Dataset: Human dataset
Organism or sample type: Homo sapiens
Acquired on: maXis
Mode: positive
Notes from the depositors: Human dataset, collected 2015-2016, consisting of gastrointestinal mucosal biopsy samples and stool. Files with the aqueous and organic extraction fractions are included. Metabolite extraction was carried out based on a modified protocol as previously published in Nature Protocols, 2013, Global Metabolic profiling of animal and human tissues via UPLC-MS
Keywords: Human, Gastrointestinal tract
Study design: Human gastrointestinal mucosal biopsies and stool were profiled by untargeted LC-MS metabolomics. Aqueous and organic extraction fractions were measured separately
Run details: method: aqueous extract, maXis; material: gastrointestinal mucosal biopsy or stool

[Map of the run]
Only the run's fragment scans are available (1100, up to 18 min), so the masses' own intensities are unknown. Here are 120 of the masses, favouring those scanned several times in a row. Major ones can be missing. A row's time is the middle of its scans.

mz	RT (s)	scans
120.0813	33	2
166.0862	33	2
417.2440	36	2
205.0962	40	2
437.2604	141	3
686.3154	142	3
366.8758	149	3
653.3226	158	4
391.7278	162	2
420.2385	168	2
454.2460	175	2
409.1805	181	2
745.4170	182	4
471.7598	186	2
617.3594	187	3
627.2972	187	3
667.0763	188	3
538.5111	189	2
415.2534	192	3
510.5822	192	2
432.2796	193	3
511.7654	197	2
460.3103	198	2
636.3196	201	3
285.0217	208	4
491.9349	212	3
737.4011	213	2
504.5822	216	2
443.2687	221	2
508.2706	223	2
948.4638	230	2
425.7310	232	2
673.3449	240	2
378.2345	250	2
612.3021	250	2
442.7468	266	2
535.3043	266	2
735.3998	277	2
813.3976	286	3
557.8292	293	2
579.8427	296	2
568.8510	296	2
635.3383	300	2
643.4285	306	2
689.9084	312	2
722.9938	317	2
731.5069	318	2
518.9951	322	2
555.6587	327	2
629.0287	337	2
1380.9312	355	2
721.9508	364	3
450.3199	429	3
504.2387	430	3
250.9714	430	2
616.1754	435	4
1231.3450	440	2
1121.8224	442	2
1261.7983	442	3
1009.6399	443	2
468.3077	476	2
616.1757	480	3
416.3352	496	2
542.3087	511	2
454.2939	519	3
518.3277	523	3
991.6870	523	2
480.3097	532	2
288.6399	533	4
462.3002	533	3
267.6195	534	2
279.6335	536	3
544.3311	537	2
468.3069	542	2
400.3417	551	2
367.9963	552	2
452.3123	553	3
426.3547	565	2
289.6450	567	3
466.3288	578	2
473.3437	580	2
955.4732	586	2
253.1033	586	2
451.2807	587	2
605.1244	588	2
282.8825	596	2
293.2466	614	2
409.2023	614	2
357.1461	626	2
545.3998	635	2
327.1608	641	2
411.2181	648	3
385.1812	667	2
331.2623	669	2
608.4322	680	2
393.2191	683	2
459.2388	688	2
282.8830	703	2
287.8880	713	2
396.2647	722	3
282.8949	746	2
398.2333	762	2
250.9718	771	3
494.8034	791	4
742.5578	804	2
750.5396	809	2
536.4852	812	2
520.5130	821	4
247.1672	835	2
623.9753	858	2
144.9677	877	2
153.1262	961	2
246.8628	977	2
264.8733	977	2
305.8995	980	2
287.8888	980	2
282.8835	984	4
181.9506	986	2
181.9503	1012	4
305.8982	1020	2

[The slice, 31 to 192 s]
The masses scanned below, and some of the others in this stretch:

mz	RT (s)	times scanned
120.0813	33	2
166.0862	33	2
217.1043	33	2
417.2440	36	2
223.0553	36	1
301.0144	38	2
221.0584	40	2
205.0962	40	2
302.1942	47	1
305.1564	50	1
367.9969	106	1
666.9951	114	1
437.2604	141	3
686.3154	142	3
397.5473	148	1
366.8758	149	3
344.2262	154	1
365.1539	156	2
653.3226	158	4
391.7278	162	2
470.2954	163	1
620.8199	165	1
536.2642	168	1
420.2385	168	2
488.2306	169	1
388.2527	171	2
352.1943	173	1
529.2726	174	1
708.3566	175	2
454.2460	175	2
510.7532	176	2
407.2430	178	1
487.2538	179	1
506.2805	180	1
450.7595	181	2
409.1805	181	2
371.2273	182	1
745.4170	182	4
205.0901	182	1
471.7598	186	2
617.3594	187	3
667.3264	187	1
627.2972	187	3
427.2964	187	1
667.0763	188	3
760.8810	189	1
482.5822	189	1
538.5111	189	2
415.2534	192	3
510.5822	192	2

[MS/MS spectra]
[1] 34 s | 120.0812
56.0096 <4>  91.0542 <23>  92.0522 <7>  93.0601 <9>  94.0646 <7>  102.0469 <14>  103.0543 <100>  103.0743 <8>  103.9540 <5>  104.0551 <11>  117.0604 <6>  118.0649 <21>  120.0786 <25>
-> The ion is C8H10N+. (p = 1.00).
Assigned peaks: m/z 103.0543 C8H7+ (loss of NH3); m/z 102.0469 C8H6+•; m/z 94.0646 C6H8N+ (loss of C2H2); m/z 91.0542 C7H7+ (loss of CH3N)

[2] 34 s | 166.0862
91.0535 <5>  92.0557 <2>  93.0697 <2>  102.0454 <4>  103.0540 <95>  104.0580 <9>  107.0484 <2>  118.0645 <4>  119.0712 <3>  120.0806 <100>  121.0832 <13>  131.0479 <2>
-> [M+H]+ of C9H11NO2; best candidate, uncertain: Phenylalanine, NC(Cc1ccccc1)C(=O)O. (p = 0.67).
Assigned peaks: m/z 120.0806 C8H10N+ (loss of CH2O2); m/z 103.0540 C8H7+ (loss of CH5NO2); m/z 91.0535 C7H7+ (loss of C2H5NO2)
Structure candidates for C9H11NO2 [M+H]+, most likely first: Phenylalanine, NC(Cc1ccccc1)C(=O)O, p=67%; something else, p=33%

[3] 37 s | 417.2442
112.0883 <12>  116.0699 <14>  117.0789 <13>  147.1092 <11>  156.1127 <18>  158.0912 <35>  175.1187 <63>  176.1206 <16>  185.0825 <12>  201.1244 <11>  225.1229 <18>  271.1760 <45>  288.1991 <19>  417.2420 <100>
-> Tentative composition C17H33N6O6+. (p = 0.59).
Assigned peaks: m/z 417.2420 precursor; m/z 271.1760 C12H23N4O3+ (loss of C5H10N2O3); m/z 225.1229 C11H17N2O3+ (loss of C6H16N4O3); m/z 201.1244 C12H15N3+•; m/z 175.1187 C6H15N4O2+; m/z 158.0912 C6H12N3O2+; m/z 156.1127 C7H14N3O+; m/z 116.0699 C5H10NO2+
Structure candidates for C17H32N6O6 [M+H]+, most likely first: glutamylisoleucylarginine, CCC(C)C(NC(=O)C(N)CCC(=O)O)C(=O)NC(CCCN=C(N)N)C(=O)O, p=39%; CC(C)CC(NC(=O)CCC(N)C(=O)O)C(=O)NC(CCCN=C(N)N)C(=O)O, p=3%; something else, p=58%

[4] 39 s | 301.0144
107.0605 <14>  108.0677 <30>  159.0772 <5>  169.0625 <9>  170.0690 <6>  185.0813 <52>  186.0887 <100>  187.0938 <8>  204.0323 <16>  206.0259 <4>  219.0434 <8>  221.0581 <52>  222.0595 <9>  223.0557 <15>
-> Losses from the precursor: SO3 to 221.0581. Formula candidates: C10H10ClN4O3S+, score 0.09. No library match.

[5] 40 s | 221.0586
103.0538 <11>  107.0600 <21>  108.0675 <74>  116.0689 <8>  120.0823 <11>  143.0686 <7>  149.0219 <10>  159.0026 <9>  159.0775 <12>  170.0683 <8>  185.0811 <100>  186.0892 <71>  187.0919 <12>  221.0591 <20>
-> Likely formula C10H9ClN4 ([M+H]+, ion C10H10ClN4+). A better scan would help confirm this. (p = 0.75).
Assigned peaks: m/z 186.0892 C10H10N4+•; m/z 185.0811 C10H9N4+ (loss of HCl); m/z 108.0675 C6H8N2+•; m/z 107.0600 C6H7N2+ (loss of C4H3ClN2); m/z 103.0538 C8H7+ (loss of C2H3ClN4)
Structure candidates for C10H9ClN4 [M+H]+, most likely first: 4-N-(6-chloropyridazin-3-yl)benzene-1,4-diamine, Nc1ccc(Nc2ccc(Cl)nn2)cc1, p=16%; something else, p=84%

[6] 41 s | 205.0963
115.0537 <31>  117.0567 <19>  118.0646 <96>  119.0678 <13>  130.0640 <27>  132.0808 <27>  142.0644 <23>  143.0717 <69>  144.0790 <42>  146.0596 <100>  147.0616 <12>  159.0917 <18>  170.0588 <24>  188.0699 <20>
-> Neutral formula C11H12N2O2 ([M+H]+); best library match Tryptophan, SMILES C(=O)(O)C(N)Cc1c[nH]c2ccccc12.
Assigned peaks: m/z 188.0699 C11H10NO2+ (loss of NH3); m/z 170.0588 C11H8NO+ (loss of H2O + NH3); m/z 159.0917 C10H11N2+ tryptophan immonium; m/z 146.0596 C9H8NO+ (loss of C2H5NO); m/z 143.0717 C10H9N+•; m/z 142.0644 C10H8N+ (loss of CH5NO2); m/z 132.0808 C9H10N+ (*Cc1c[nH]c2ccccc12); m/z 130.0640 C9H8N+ indolylmethyl (quinolinium); m/z 118.0646 C8H8N+ (*c1c[nH]c2ccccc12); m/z 117.0567 C8H7N+•; m/z 115.0537 C9H7+ (loss of C2H6N2O2)

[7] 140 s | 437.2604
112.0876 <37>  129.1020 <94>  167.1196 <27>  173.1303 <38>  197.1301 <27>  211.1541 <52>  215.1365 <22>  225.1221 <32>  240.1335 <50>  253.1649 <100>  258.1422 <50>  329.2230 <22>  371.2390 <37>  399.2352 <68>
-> No confident formula. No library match.

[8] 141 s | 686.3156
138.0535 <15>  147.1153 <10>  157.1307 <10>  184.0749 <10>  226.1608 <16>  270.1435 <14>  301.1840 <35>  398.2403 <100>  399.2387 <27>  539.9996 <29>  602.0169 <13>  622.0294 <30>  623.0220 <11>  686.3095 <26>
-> Likely formula C29H47N7O10S ([M+H]+, ion C29H48N7O10S+). A better scan would help confirm this. (p = 0.86).
Assigned peaks: m/z 686.3095 precursor; m/z 147.1153 C11H15+; m/z 138.0535 C7H8NO2+
Structure candidates for C29H47N7O10S [M+H]+, most likely first: CSCCC(NC(C)=O)C(=O)NC(CC(=O)O)C(=O)N1CCCC1C(=O)NCC(=O)N1CCCC1C(=O)NC(CCCCN)C(=O)O (in silico), p=17%; something else, p=83%

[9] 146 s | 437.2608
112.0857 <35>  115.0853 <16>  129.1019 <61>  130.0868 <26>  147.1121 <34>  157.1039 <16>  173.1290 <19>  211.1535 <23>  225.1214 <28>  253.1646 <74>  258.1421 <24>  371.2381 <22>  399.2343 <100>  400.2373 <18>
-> Small ions: 147.1121 C6H15N2O2+, 115.0853 C5H11N2O+, 112.0857 C5H10N3+. No confident formula. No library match.

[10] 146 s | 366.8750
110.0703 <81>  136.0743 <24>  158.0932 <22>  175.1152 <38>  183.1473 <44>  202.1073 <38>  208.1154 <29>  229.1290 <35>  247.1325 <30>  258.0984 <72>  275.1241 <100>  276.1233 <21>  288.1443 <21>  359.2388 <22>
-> Small ions: 110.0703 C5H8N3+. No confident formula. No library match.

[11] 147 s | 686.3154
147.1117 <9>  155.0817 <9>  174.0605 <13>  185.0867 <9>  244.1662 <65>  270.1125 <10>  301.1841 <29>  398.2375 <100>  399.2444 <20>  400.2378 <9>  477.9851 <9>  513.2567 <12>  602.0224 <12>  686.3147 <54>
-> Likely formula C29H47N7O10S ([M+H]+, ion C29H48N7O10S+). A better scan would help confirm this. (p = 0.86).
Assigned peaks: m/z 686.3147 precursor; m/z 155.0817 C7H11N2O2+; m/z 147.1117 C6H15N2O2+
Structure candidates for C29H47N7O10S [M+H]+, most likely first: CSCCC(NC(C)=O)C(=O)NC(CC(=O)O)C(=O)N1CCCC1C(=O)NCC(=O)N1CCCC1C(=O)NC(CCCCN)C(=O)O (in silico), p=17%; something else, p=83%

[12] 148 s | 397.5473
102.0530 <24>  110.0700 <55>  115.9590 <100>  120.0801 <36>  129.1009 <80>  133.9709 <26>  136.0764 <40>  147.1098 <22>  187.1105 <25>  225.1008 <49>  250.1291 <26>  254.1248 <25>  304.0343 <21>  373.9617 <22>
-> Small ions: 120.0801 C8H10N+, 110.0700 C5H8N3+. No confident formula. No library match.

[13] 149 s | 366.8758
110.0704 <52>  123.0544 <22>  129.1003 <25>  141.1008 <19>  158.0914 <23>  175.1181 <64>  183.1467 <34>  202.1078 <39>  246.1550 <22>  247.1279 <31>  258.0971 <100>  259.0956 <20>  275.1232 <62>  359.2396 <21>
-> Small ions: 158.0914 C6H12N3O2+, 110.0704 C5H8N3+. No confident formula. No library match.

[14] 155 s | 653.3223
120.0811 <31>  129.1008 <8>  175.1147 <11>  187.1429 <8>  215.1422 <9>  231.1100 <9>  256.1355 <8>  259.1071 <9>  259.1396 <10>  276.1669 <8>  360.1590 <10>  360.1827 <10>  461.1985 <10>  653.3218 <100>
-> Small ions: 120.0811 C8H10N+. No confident formula. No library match.

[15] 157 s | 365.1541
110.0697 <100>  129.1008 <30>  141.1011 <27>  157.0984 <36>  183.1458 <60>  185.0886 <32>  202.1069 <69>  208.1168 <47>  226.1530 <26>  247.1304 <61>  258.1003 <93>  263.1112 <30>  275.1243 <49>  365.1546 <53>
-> No confident formula. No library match.

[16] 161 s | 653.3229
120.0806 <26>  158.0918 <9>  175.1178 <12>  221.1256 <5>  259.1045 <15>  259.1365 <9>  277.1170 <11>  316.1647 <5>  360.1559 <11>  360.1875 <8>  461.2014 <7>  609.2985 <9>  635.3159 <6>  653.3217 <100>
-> Small ions: 120.0806 C8H10N+. No confident formula. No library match.

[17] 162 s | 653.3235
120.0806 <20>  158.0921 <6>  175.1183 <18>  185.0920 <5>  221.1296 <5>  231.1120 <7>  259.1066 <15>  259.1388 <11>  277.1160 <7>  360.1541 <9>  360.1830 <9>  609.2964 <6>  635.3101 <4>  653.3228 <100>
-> Losses from the precursor: H2O to 635.3101. Small ions: 120.0806 C8H10N+. No confident formula. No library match.

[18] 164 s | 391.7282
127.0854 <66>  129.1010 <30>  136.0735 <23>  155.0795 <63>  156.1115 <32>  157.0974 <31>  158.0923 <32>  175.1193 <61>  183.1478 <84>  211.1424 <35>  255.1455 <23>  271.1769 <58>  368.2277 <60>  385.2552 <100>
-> No confident formula. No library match.

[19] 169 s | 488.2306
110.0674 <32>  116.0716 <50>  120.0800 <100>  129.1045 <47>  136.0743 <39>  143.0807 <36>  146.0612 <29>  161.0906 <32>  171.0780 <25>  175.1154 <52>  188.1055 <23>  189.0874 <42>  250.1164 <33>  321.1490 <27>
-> Small ions: 161.0906 C6H13N2O3+, 143.0807 C6H11N2O2+, 120.0800 C8H10N+. No confident formula. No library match.

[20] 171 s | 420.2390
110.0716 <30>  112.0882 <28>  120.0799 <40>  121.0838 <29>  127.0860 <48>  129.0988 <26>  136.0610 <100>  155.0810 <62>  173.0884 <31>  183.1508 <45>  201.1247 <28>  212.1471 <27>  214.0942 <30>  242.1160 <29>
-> Small ions: 155.0810 C7H11N2O2+, 120.0799 C8H10N+. No confident formula. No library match.

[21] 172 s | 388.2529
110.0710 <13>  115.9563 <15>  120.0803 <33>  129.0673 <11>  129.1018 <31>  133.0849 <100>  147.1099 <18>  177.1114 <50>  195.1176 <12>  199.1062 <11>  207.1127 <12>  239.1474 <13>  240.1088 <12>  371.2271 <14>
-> Tentative composition C16H38NO9+. (p = 0.66).
Assigned peaks: m/z 371.2271 C16H35O9+ (loss of NH3); m/z 239.1474 C10H23O6+ (loss of C6H15NO3); m/z 177.1114 C8H17O4+; m/z 133.0849 C6H13O3+

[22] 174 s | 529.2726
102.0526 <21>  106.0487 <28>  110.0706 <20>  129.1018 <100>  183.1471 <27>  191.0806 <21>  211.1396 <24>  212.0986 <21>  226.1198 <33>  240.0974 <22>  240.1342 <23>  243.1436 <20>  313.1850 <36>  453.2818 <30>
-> Small ions: 110.0706 C5H8N3+, 106.0487 C3H8NO3+. No confident formula. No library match.

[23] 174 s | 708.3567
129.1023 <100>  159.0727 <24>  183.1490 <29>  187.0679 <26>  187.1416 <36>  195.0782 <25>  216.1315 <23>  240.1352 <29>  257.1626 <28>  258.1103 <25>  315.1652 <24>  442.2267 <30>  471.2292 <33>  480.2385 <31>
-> Formula only (level 4): C39H43F2N9O2, [M+H]+.
Assigned peaks: m/z 240.1352 C9H15FN7+; m/z 183.1490 C10H19N2O+

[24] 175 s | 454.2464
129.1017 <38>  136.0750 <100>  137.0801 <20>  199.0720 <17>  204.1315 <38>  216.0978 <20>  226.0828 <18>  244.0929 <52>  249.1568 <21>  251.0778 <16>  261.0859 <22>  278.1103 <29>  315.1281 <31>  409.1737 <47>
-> No confident formula. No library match.

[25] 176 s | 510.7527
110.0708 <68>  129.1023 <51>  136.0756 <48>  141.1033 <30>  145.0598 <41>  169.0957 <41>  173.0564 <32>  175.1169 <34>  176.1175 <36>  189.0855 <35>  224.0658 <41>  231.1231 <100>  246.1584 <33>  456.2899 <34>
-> Small ions: 145.0598 C5H9N2O3+, 136.0756 C8H10NO+. No confident formula. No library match.

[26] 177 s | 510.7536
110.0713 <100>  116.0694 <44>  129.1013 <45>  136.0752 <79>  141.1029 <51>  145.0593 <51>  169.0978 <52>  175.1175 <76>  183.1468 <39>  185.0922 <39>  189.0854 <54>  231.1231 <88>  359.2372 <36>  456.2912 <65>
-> Small ions: 145.0593 C5H9N2O3+, 116.0694 C5H10NO2+. No confident formula. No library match.

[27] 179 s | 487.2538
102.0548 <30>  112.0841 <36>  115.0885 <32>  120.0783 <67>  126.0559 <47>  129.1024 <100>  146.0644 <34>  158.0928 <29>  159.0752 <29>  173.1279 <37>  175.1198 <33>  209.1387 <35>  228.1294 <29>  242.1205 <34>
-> Small ions: 159.0752 C6H11N2O3+, 102.0548 C4H8NO2+. No confident formula. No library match.

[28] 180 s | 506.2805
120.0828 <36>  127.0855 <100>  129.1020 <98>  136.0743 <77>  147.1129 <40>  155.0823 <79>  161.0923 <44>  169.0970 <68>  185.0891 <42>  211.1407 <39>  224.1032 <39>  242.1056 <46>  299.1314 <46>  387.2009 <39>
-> No confident formula. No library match.

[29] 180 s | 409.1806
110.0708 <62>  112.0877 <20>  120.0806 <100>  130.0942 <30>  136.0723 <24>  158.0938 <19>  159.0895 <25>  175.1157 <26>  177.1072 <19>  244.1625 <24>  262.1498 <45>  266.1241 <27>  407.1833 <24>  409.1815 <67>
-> Small ions: 120.0806 C8H10N+. No confident formula. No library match.

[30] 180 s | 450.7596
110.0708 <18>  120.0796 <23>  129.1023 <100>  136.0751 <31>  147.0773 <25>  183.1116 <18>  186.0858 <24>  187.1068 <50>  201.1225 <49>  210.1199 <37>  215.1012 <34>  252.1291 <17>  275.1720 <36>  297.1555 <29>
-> Small ions: 120.0796 C8H10N+. No confident formula. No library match.

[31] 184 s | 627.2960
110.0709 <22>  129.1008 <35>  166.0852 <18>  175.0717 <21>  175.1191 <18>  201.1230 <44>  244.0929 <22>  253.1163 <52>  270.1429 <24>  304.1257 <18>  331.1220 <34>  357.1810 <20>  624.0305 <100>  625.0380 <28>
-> No confident formula. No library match.

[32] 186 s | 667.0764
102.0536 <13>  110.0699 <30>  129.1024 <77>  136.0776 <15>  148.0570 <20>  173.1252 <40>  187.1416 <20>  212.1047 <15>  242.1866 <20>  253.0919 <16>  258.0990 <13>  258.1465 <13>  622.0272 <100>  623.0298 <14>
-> Small ions: 110.0699 C5H8N3+. No confident formula. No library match.

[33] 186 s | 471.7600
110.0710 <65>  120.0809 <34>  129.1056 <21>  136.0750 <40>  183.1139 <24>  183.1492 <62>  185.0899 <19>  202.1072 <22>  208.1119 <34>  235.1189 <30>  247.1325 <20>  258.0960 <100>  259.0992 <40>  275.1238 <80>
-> Small ions: 120.0809 C8H10N+. No confident formula. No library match.

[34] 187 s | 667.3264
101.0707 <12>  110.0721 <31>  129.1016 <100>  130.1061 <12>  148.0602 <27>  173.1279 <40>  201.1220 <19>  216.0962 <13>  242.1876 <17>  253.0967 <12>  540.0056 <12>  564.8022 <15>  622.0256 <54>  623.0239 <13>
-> Small ions: 101.0707 C4H9N2O+. No confident formula. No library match.

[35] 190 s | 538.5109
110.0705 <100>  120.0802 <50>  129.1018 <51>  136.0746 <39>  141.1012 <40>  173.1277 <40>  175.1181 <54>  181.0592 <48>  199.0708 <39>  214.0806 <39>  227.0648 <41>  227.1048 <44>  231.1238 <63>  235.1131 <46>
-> Small ions: 120.0802 C8H10N+, 110.0705 C5H8N3+. No confident formula. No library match.

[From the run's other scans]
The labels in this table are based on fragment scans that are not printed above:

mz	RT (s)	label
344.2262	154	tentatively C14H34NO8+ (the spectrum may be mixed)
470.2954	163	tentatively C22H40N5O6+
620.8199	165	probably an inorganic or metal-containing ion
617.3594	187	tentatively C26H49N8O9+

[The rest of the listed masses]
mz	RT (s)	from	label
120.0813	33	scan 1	C8H10N+
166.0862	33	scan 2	tentatively Phenylalanine, C9H11NO2 [M+H]+
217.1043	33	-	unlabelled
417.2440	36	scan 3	tentatively C17H33N6O6+
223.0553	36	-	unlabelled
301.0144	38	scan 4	unlabelled
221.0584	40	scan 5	probably C10H9ClN4 [M+H]+
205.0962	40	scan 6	putatively Tryptophan, C11H12N2O2 [M+H]+
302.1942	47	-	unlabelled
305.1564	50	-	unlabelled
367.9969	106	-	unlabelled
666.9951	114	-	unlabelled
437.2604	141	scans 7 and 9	unlabelled
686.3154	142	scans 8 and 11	probably C29H47N7O10S [M+H]+
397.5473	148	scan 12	unlabelled
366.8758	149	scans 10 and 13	unlabelled
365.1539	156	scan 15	unlabelled
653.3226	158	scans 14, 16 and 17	unlabelled
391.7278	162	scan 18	unlabelled
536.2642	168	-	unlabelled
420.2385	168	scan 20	unlabelled
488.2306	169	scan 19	unlabelled
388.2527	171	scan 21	tentatively C16H38NO9+
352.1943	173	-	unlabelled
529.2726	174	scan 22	unlabelled
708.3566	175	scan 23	probably C39H43F2N9O2 [M+H]+
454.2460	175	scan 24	unlabelled
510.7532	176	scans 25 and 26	unlabelled
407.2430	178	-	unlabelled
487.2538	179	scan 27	unlabelled
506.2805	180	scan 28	unlabelled
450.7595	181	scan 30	unlabelled
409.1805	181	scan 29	unlabelled
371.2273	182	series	likely an ethoxylated polymer, in a series 44.026 Da apart in neutral mass
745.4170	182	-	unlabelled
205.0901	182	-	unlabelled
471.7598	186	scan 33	unlabelled
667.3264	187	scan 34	unlabelled
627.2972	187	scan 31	unlabelled
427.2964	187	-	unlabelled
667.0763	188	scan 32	unlabelled
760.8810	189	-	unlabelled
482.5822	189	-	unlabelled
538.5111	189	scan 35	unlabelled
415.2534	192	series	likely an ethoxylated polymer, in a series 44.026 Da apart in neutral mass
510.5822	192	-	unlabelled